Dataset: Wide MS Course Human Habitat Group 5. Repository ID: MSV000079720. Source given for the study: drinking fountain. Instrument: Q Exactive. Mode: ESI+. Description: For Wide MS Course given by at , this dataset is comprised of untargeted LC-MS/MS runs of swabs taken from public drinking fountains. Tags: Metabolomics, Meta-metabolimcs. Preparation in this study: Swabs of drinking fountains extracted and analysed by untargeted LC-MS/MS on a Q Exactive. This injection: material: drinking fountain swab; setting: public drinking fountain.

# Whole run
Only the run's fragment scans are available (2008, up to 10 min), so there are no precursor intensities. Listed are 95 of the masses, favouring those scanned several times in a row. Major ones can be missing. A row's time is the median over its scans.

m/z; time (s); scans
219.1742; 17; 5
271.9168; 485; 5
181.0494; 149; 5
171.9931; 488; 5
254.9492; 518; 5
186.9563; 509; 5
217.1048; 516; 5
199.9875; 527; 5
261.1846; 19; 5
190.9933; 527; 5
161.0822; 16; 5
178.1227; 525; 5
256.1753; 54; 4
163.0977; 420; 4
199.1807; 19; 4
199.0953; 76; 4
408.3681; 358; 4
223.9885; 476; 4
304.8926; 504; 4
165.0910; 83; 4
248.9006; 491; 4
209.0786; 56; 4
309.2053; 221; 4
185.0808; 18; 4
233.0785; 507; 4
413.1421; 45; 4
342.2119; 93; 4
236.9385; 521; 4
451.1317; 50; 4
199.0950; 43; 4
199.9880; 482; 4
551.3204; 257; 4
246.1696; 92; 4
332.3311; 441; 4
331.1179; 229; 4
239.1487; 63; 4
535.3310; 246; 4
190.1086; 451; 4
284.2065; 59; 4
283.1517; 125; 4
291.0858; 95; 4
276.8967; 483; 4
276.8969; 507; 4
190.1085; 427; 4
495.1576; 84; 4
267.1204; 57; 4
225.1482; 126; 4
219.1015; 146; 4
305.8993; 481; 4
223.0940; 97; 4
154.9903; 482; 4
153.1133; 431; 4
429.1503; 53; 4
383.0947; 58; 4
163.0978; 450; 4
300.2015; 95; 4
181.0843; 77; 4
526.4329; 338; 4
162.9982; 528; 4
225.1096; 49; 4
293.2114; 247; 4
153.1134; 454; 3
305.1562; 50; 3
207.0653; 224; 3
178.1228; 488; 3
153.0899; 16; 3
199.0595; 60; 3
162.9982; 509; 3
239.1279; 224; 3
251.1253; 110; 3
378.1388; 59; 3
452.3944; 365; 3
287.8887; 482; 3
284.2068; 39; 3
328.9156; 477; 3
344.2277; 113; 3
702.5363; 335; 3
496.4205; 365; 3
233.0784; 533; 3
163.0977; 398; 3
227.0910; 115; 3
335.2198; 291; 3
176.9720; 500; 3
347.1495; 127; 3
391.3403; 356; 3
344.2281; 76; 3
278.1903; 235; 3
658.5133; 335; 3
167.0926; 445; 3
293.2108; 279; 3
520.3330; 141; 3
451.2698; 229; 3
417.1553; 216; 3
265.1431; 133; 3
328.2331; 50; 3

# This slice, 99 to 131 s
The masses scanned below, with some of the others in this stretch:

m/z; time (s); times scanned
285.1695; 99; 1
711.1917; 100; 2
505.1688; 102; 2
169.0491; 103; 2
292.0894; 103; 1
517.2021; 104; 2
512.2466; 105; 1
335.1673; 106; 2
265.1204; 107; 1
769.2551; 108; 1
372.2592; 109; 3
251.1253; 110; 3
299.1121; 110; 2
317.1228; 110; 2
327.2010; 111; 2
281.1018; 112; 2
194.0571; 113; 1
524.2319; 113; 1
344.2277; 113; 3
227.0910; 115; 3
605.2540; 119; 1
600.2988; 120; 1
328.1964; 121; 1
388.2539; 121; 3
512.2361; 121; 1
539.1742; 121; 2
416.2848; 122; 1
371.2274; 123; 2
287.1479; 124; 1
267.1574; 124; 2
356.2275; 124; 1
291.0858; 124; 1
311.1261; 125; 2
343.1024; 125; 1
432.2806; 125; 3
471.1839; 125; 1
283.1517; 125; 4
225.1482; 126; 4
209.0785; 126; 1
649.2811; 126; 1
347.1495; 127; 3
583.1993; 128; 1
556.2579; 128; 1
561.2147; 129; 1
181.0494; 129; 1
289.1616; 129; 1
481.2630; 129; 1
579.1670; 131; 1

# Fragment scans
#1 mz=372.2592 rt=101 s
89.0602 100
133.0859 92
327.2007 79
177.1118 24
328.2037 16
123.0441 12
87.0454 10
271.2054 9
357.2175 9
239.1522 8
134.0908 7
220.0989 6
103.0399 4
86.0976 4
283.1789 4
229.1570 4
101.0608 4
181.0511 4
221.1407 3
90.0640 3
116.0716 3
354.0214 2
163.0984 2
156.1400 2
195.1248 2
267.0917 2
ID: C16H38NO8+; most likely C16H34O8 as [M+NH4]+. No structure assigned. Estimated probability 0.86. Class: Organooxygen compounds.
Annotated peaks: 327.2007 C14H31O8+ (loss of C2H7N) | 177.1118 C8H17O4+ | 123.0441 C7H7O2+ | 103.0399 C4H7O3+ | 89.0602 C4H9O2+

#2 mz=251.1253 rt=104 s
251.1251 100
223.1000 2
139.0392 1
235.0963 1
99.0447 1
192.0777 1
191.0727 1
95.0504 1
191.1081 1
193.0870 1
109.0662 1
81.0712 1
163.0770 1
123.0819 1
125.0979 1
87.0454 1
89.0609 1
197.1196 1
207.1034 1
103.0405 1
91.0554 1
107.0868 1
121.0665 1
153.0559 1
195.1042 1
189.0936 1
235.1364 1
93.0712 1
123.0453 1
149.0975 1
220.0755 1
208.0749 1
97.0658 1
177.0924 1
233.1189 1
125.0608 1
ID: Best ion formula, uncertain: C12H20NaO4+. A better scan would help confirm this.

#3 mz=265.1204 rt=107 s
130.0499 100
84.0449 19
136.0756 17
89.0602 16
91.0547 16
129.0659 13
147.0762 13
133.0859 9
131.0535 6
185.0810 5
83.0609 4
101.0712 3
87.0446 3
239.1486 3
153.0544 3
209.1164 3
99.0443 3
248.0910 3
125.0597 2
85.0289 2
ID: Tentative formulas, best first: C10H21N2O4S+, score 0.79. If right, neutral C10H20N2O4S, [M+H]+. Under C10H21N2O4S+: assigned ions: 185.0810 C9H13O4+, 147.0762 C5H11N2O3+, 136.0756 C8H10NO+, 130.0499 C5H8NO3+, 129.0659 C5H9N2O2+, 91.0547 C7H7+, 89.0602 C4H9O2+, 84.0449 C4H6NO+, 83.0609 C4H7N2+.

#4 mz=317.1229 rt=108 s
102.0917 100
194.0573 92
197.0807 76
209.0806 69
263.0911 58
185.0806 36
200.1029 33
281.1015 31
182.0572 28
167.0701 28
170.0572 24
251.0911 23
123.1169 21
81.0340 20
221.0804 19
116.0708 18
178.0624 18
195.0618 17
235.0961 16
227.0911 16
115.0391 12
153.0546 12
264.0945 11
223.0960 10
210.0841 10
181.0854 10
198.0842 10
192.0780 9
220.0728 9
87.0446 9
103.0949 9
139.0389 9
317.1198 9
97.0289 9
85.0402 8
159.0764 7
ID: C14H21O8+; most likely C14H20O8 as [M+H]+. No structure assigned. Estimated probability 0.96.
Annotated peaks: 317.1198 C14H21O8+ precursor | 281.1015 C14H17O6+ (loss of 2 H2O) | 263.0911 C14H15O5+ (loss of 3 H2O) | 251.0911 C13H15O5+ | 235.0961 C13H15O4+ | 227.0911 C11H15O5+ (loss of C3H6O3) | 223.0960 C12H15O4+ (loss of C2H6O4) | 221.0804 C12H13O4+ | 209.0806 C11H13O4+ | 197.0807 C10H13O4+ | 194.0573 C10H10O4+• | 185.0806 C9H13O4+ | 182.0572 C9H10O4+• | 181.0854 C10H13O3+ | 178.0624 C10H10O3+• | 170.0572 C8H10O4+• | 167.0701 C9H11O3+ | 153.0546 C8H9O3+ | 139.0389 C7H7O3+ | 123.1169 C9H15+ | 115.0391 C5H7O3+ | 97.0289 C5H5O2+ | 87.0446 C4H7O2+ | 81.0340 C5H5O+

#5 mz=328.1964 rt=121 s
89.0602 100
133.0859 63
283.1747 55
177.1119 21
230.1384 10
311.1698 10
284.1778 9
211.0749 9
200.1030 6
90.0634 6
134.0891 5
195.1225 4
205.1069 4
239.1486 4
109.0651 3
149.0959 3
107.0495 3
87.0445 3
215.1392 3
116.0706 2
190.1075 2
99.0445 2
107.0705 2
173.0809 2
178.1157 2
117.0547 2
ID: Mass differences fit CH3NO to 283.1747. Tentative formulas, best first: C13H30NO8+, score 0.88. If right, neutral C13H26O8, [M+NH4]+. Under C13H30NO8+: assigned ions: 311.1698 C13H27O8+, 283.1747 C12H27O7+, 230.1384 C11H20NO4+, 195.1225 C8H19O5+, 177.1119 C8H17O4+, 89.0602 C4H9O2+.

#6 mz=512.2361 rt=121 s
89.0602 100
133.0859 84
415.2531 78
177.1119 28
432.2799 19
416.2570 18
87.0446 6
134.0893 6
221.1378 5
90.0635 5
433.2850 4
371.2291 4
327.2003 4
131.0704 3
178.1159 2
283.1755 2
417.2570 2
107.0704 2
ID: Likely O=S(=O)(O)OCCOCCOCCOCCOCCOCCOCCOCCOCCO (C18H38O13S, [M+NH4]+). Estimated probability 0.72. Class: Organic sulfuric acids and derivatives.
Annotated peaks: 415.2531 C18H39O10+ from *OCCOCCOCCOCCOCCOCCOCCOCCOCCO | 371.2291 C16H35O9+ from *OCCOCCOCCOCCOCCOCCOCCOCCO | 221.1378 C10H21O5+ from *CCOCCOCCOCCOCCO | 177.1119 C8H17O4+ from *CCOCCOCCOCCO | 89.0602 C4H9O2+ from *CCOCCO | 87.0446 C4H7O2+
Possible structures for C18H38O13S [M+NH4]+ (probability): 0.72 O=S(=O)(O)OCCOCCOCCOCCOCCOCCOCCOCCOCCO | 0.28 something else

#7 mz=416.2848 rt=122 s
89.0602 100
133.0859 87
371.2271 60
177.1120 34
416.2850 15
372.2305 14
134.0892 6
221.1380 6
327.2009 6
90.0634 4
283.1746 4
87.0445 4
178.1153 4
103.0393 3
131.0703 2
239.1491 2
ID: C18H42NO9+; most likely C18H38O9 as [M+NH4]+. No structure assigned. Estimated probability 0.84. Class: Organooxygen compounds.
Annotated peaks: 416.2850 C18H42NO9+ precursor | 371.2271 C16H35O9+ (loss of C2H7N) | 327.2009 C14H31O8+ (loss of C4H11NO) | 283.1746 C12H27O7+ | 221.1380 C10H21O5+ | 177.1120 C8H17O4+ | 89.0602 C4H9O2+ | 87.0445 C4H7O2+
Possible structures for C18H38O9 [M+NH4]+ (probability): 0.41 3,6,9,12,15,18,21,24-octaoxahexacosan-1-ol, CCOCCOCCOCCOCCOCCOCCOCCOCCO | 0.59 something else

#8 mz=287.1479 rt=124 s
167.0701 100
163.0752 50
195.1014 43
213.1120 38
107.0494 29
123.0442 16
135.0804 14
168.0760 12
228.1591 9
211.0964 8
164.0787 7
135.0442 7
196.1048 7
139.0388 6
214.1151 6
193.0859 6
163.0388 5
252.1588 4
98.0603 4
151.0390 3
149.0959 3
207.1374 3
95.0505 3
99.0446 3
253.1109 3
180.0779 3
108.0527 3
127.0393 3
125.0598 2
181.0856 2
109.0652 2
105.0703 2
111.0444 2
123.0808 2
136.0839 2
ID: C14H23O6+; most likely C14H22O6 as [M+H]+. No structure assigned. Estimated probability 0.88.
Annotated peaks: 213.1120 C11H17O4+ (loss of C3H6O2) | 211.0964 C11H15O4+ (loss of C3H8O2) | 195.1014 C11H15O3+ (loss of C3H8O3) | 193.0859 C11H13O3+ | 167.0701 C9H11O3+ | 139.0388 C7H7O3+ | 135.0804 C9H11O+ | 135.0442 C8H7O2+ | 123.0442 C7H7O2+ | 107.0494 C7H7O+
Possible structures for C14H22O6 [M+H]+ (probability): 0.14 COc1cc(CCCO)cc(OC)c1OC(CO)CO | 0.86 something else

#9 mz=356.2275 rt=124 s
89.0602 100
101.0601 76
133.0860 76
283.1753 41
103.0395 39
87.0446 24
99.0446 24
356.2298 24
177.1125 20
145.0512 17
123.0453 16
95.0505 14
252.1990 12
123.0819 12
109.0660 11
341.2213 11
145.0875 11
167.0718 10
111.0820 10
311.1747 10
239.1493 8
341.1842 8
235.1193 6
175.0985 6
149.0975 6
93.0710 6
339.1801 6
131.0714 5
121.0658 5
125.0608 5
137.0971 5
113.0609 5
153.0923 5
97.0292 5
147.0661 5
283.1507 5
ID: C15H34NO8+; most likely C15H30O8 as [M+NH4]+. No structure assigned. Estimated probability 0.80.
Annotated peaks: 356.2298 C15H34NO8+ precursor | 283.1753 C12H27O7+ (loss of C3H7NO) | 239.1493 C10H23O6+ | 177.1125 C8H17O4+ | 147.0661 C6H11O4+ | 137.0971 C9H13O+ | 125.0608 C7H9O2+ | 121.0658 C8H9O+ | 103.0395 C4H7O3+ | 101.0601 C5H9O2+ | 99.0446 C5H7O2+ | 97.0292 C5H5O2+ | 89.0602 C4H9O2+ | 87.0446 C4H7O2+

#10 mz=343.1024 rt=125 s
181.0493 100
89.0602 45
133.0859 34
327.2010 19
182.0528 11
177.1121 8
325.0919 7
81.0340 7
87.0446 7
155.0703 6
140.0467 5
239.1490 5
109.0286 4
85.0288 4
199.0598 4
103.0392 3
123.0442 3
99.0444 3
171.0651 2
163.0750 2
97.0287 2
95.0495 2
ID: [M+H-H2O]+ of C15H20O10; a weak lead is COc1cc(C(=O)OCC2OC(O)C(O)C(O)C2O)cc(OC)c1O or something close to it. Estimated probability 0.51.
Annotated peaks: 325.0919 C15H17O8+ (loss of H2O) | 181.0493 C9H9O4+ | 155.0703 C8H11O3+ | 109.0286 C6H5O2+ | 89.0602 C4H9O2+ | 87.0446 C4H7O2+ | 81.0340 C5H5O+
Possible structures for C15H20O10 [M+H-H2O]+ (probability): 0.35 COc1cc(C(=O)OCC2OC(O)C(O)C(O)C2O)cc(OC)c1O | 0.09 Benzoic acid + 1O, 2MeO, O-Hex, COc1cc(C(=O)OC2OC(CO)C(O)C(O)C2O)cc(OC)c1O | 0.56 something else

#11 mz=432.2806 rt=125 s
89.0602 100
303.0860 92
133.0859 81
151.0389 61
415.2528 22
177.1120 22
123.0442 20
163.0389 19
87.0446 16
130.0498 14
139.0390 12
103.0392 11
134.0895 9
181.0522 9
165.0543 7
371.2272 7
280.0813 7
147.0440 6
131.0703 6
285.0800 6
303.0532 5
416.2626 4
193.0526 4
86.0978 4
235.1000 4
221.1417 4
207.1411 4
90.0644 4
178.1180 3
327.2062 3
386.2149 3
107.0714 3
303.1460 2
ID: [M+NH4]+ of C18H38O10; best candidate, uncertain: Nonaethylene glycol, OCCOCCOCCOCCOCCOCCOCCOCCOCCO. Estimated probability 0.67. Class: Organooxygen compounds. A better scan would help confirm this.
Annotated peaks: 415.2528 C18H39O10+ (loss of NH3) | 371.2272 C16H35O9+ (loss of C2H7NO) | 177.1120 C8H17O4+ | 165.0543 C9H9O3+ | 163.0389 C9H7O3+ | 151.0389 C8H7O3+ | 147.0440 C9H7O2+ | 139.0390 C7H7O3+ | 131.0703 C6H11O3+ | 123.0442 C7H7O2+ | 103.0392 C4H7O3+ | 89.0602 C4H9O2+ | 87.0446 C4H7O2+
Possible structures for C18H38O10 [M+NH4]+ (probability): 0.67 Nonaethylene glycol, OCCOCCOCCOCCOCCOCCOCCOCCOCCO | 0.33 something else

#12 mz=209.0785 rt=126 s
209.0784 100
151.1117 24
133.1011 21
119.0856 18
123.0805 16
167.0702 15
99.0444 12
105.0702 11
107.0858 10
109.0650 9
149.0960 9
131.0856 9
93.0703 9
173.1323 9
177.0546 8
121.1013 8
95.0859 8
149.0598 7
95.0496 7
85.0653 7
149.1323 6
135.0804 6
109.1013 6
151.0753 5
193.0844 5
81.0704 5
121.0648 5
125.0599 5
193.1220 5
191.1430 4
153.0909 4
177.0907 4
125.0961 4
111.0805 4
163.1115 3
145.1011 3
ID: By mass alone: 125.0599 C7H9O2+, 123.0805 C8H11O+, 111.0805 C7H11O+, 109.1013 C8H13+, 109.0650 C7H9O+, 107.0858 C8H11+, 99.0444 C5H7O2+, 95.0859 C7H11+, 95.0496 C6H7O+, 93.0703 C7H9+, 85.0653 C5H9O+, 81.0704 C6H9+.

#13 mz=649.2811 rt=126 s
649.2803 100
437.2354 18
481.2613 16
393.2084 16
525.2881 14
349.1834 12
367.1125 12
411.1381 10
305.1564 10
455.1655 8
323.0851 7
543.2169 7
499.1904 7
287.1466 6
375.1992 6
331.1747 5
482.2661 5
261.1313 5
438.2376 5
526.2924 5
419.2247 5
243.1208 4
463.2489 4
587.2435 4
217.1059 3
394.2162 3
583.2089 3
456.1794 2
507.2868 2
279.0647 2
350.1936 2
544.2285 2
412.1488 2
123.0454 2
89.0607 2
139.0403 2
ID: C24H51NaO16P+; most likely C24H51O16P as [M+Na]+. No structure assigned. Another ion of the same compound would help confirm this. Estimated probability 0.74.
Annotated peaks: 649.2803 C24H51NaO16P+ precursor | 587.2435 C22H45NaO14P+ (loss of C2H6O2) | 543.2169 C20H41NaO13P+ | 525.2881 C22H46NaO12+ | 499.1904 C18H37NaO12P+ | 481.2613 C20H42NaO11+ | 455.1655 C16H33NaO11P+ | 437.2354 C18H38NaO10+ | 419.2247 C18H36NaO9+ | 411.1381 C14H29NaO10P+ | 393.2084 C16H34NaO9+ | 375.1992 C16H32NaO8+ | 367.1125 C12H25NaO9P+ | 349.1834 C14H30NaO8+ | 331.1747 C16H27O7+ | 323.0851 C19H16O3P+ | 305.1564 C12H26NaO7+ | 287.1466 C12H24NaO6+ | 279.0647 C17H11O4+ | 261.1313 C10H22NaO6+ | 243.1208 C10H20NaO5+ | 217.1059 C8H18NaO5+ | 89.0607 C4H9O2+

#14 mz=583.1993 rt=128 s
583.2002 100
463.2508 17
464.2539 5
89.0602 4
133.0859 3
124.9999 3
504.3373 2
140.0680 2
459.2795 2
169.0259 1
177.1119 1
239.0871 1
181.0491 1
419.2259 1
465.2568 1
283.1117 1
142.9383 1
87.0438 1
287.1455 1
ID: By mass alone: 89.0602 C4H9O2+.

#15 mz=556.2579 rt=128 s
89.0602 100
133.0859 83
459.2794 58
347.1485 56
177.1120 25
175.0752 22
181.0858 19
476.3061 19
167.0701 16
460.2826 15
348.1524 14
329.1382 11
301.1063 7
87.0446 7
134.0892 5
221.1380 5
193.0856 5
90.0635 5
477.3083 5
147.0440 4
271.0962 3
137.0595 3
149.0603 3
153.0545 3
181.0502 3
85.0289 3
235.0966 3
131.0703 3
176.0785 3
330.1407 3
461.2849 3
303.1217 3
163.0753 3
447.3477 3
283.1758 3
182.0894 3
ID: By mass alone: 89.0602 C4H9O2+, 87.0446 C4H7O2+.

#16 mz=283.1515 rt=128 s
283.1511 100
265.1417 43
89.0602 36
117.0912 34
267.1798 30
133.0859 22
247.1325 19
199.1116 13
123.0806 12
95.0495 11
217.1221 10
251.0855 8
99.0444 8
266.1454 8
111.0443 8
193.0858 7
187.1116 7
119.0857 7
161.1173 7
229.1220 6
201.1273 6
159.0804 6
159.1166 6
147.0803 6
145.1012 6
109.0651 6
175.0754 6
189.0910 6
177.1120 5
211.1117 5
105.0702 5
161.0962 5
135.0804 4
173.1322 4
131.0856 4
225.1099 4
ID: Best ion formula, uncertain: C13H24NaO5+. A better scan would help confirm this. Estimated probability 0.85.
Annotated peaks: 283.1511 C13H24NaO5+ precursor | 265.1417 C13H22NaO4+ (loss of H2O) | 225.1099 C10H18NaO4+ (loss of C3H6O) | 187.1116 C13H15O+ | 177.1120 C8H17O4+ | 161.1173 C8H17O3+ | 161.0962 C11H13O+ | 159.1166 C12H15+ | 159.0804 C11H11O+ | 147.0803 C10H11O+ | 145.1012 C11H13+ | 135.0804 C9H11O+ | 131.0856 C10H11+ | 123.0806 C8H11O+ | 119.0857 C9H11+ | 117.0912 C6H13O2+ | 111.0443 C6H7O2+ | 109.0651 C7H9O+ | 105.0702 C8H9+ | 99.0444 C5H7O2+ | 95.0495 C6H7O+ | 89.0602 C4H9O2+

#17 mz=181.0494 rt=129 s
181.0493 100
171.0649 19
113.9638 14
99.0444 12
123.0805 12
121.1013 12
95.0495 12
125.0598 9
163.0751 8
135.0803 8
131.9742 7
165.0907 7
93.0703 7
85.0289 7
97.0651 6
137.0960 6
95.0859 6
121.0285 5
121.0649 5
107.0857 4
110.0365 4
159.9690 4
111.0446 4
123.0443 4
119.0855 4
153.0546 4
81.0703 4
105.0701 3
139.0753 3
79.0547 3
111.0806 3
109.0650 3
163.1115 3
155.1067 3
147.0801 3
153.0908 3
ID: Composition C9H9O4+; not identified further.

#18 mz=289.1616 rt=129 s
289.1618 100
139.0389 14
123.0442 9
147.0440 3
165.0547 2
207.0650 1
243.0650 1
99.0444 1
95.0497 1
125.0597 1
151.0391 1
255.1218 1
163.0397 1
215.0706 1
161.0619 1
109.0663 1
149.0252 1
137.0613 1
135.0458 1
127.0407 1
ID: By mass alone: 95.0497 C6H7O+.

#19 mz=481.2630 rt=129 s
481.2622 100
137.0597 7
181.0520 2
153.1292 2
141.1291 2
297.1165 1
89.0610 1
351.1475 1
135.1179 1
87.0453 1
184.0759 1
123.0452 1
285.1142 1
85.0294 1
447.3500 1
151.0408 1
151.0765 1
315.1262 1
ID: Best ion formula, uncertain: C20H42NaO11+. Another ion of the same compound would help confirm this.

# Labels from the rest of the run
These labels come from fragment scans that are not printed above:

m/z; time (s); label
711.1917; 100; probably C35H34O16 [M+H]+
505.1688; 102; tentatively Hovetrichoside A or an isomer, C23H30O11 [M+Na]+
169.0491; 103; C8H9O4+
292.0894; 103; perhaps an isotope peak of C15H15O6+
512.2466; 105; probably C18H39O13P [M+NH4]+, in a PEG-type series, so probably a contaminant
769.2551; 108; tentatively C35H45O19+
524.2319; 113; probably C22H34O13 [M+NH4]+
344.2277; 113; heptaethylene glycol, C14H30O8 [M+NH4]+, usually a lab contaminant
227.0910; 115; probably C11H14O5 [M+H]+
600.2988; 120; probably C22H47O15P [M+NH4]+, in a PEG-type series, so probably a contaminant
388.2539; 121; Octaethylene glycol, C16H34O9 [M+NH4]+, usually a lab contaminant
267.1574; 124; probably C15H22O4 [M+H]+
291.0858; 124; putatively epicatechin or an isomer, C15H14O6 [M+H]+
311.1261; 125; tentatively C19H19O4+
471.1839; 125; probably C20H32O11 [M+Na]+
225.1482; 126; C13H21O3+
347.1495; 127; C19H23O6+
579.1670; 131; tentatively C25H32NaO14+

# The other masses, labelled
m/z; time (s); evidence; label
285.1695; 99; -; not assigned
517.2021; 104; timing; probably [M+Na]+ of the molecule that gives 512.2466 (C18H39O13P), in a PEG-type series, so probably a contaminant
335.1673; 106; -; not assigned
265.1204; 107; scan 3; not assigned
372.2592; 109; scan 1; probably C16H34O8 [M+NH4]+, in a PEG-type series, so probably a contaminant
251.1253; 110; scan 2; tentatively C12H20NaO4+
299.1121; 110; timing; probably [M+H-H2O]+ of the molecule that gives 317.1228 (C14H20O8)
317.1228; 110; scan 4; probably C14H20O8 [M+H]+
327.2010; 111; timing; probably [M+H]+ of the molecule that gives 344.2277 (heptaethylene glycol), usually a lab contaminant
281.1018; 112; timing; probably [M+H-2H2O]+ of the molecule that gives 317.1228 (C14H20O8)
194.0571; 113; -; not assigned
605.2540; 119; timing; probably [M+Na]+ of the molecule that gives 600.2988 (C22H47O15P), in a PEG-type series, so probably a contaminant
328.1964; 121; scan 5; not assigned
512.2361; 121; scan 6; likely O=S(=O)(O)OCCOCCOCCOCCOCCOCCOCCOCCOCCO, C18H38O13S [M+NH4]+, usually a lab contaminant
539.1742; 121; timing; probably [M+2Na-H]+ of the molecule that gives 512.2361 (likely O=S(=O)(O)OCCOCCOCCOCCOCCOCCOCCOCCOCCO), usually a lab contaminant
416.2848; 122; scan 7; probably C18H38O9 [M+NH4]+, in a PEG-type series, so probably a contaminant
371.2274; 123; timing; probably [M+H]+ of the molecule that gives 388.2539 (Octaethylene glycol), usually a lab contaminant
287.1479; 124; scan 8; probably C14H22O6 [M+H]+
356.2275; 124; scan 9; probably C15H30O8 [M+NH4]+
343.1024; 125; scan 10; tentatively COc1cc(C(=O)OCC2OC(O)C(O)C(O)C2O)cc(OC)c1O or an isomer, C15H20O10 [M+H-H2O]+
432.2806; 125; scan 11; tentatively Nonaethylene glycol, C18H38O10 [M+NH4]+, usually a lab contaminant
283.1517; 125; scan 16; tentatively C13H24NaO5+
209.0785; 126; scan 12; not assigned
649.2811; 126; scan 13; probably C24H51O16P [M+Na]+, in a PEG-type series, so probably a contaminant
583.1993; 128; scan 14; not assigned
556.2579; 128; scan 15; not assigned
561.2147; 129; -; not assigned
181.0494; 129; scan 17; probably C9H9O4+
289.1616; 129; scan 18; not assigned
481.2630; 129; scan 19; tentatively C20H42NaO11+

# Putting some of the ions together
- At 105 s, 2 masses probably come from one molecule, C18H39O13P, in a PEG-type series, so probably a contaminant: 512.2466 [M+NH4]+ and 517.2021 [M+Na]+.
- At 110 s, 3 masses probably come from one molecule, C14H20O8: 317.1228 [M+H]+, 299.1121 [M+H-H2O]+ and 281.1018 [M+H-2H2O]+.
- At 113 s, 2 masses probably come from one molecule, heptaethylene glycol (C14H30O8), usually a lab contaminant: 344.2277 [M+NH4]+ and 327.2010 [M+H]+.
- At 120 s, 2 masses probably come from one molecule, C22H47O15P, in a PEG-type series, so probably a contaminant: 600.2988 [M+NH4]+ and 605.2540 [M+Na]+.
- At 121 s, 2 masses probably come from one molecule, Octaethylene glycol (C16H34O9), usually a lab contaminant: 388.2539 [M+NH4]+ and 371.2274 [M+H]+.
- At 121 s, 2 masses probably come from one molecule, likely O=S(=O)(O)OCCOCCOCCOCCOCCOCCOCCOCCOCCO (C18H38O13S), usually a lab contaminant: 512.2361 [M+NH4]+ and 539.1742 [M+2Na-H]+.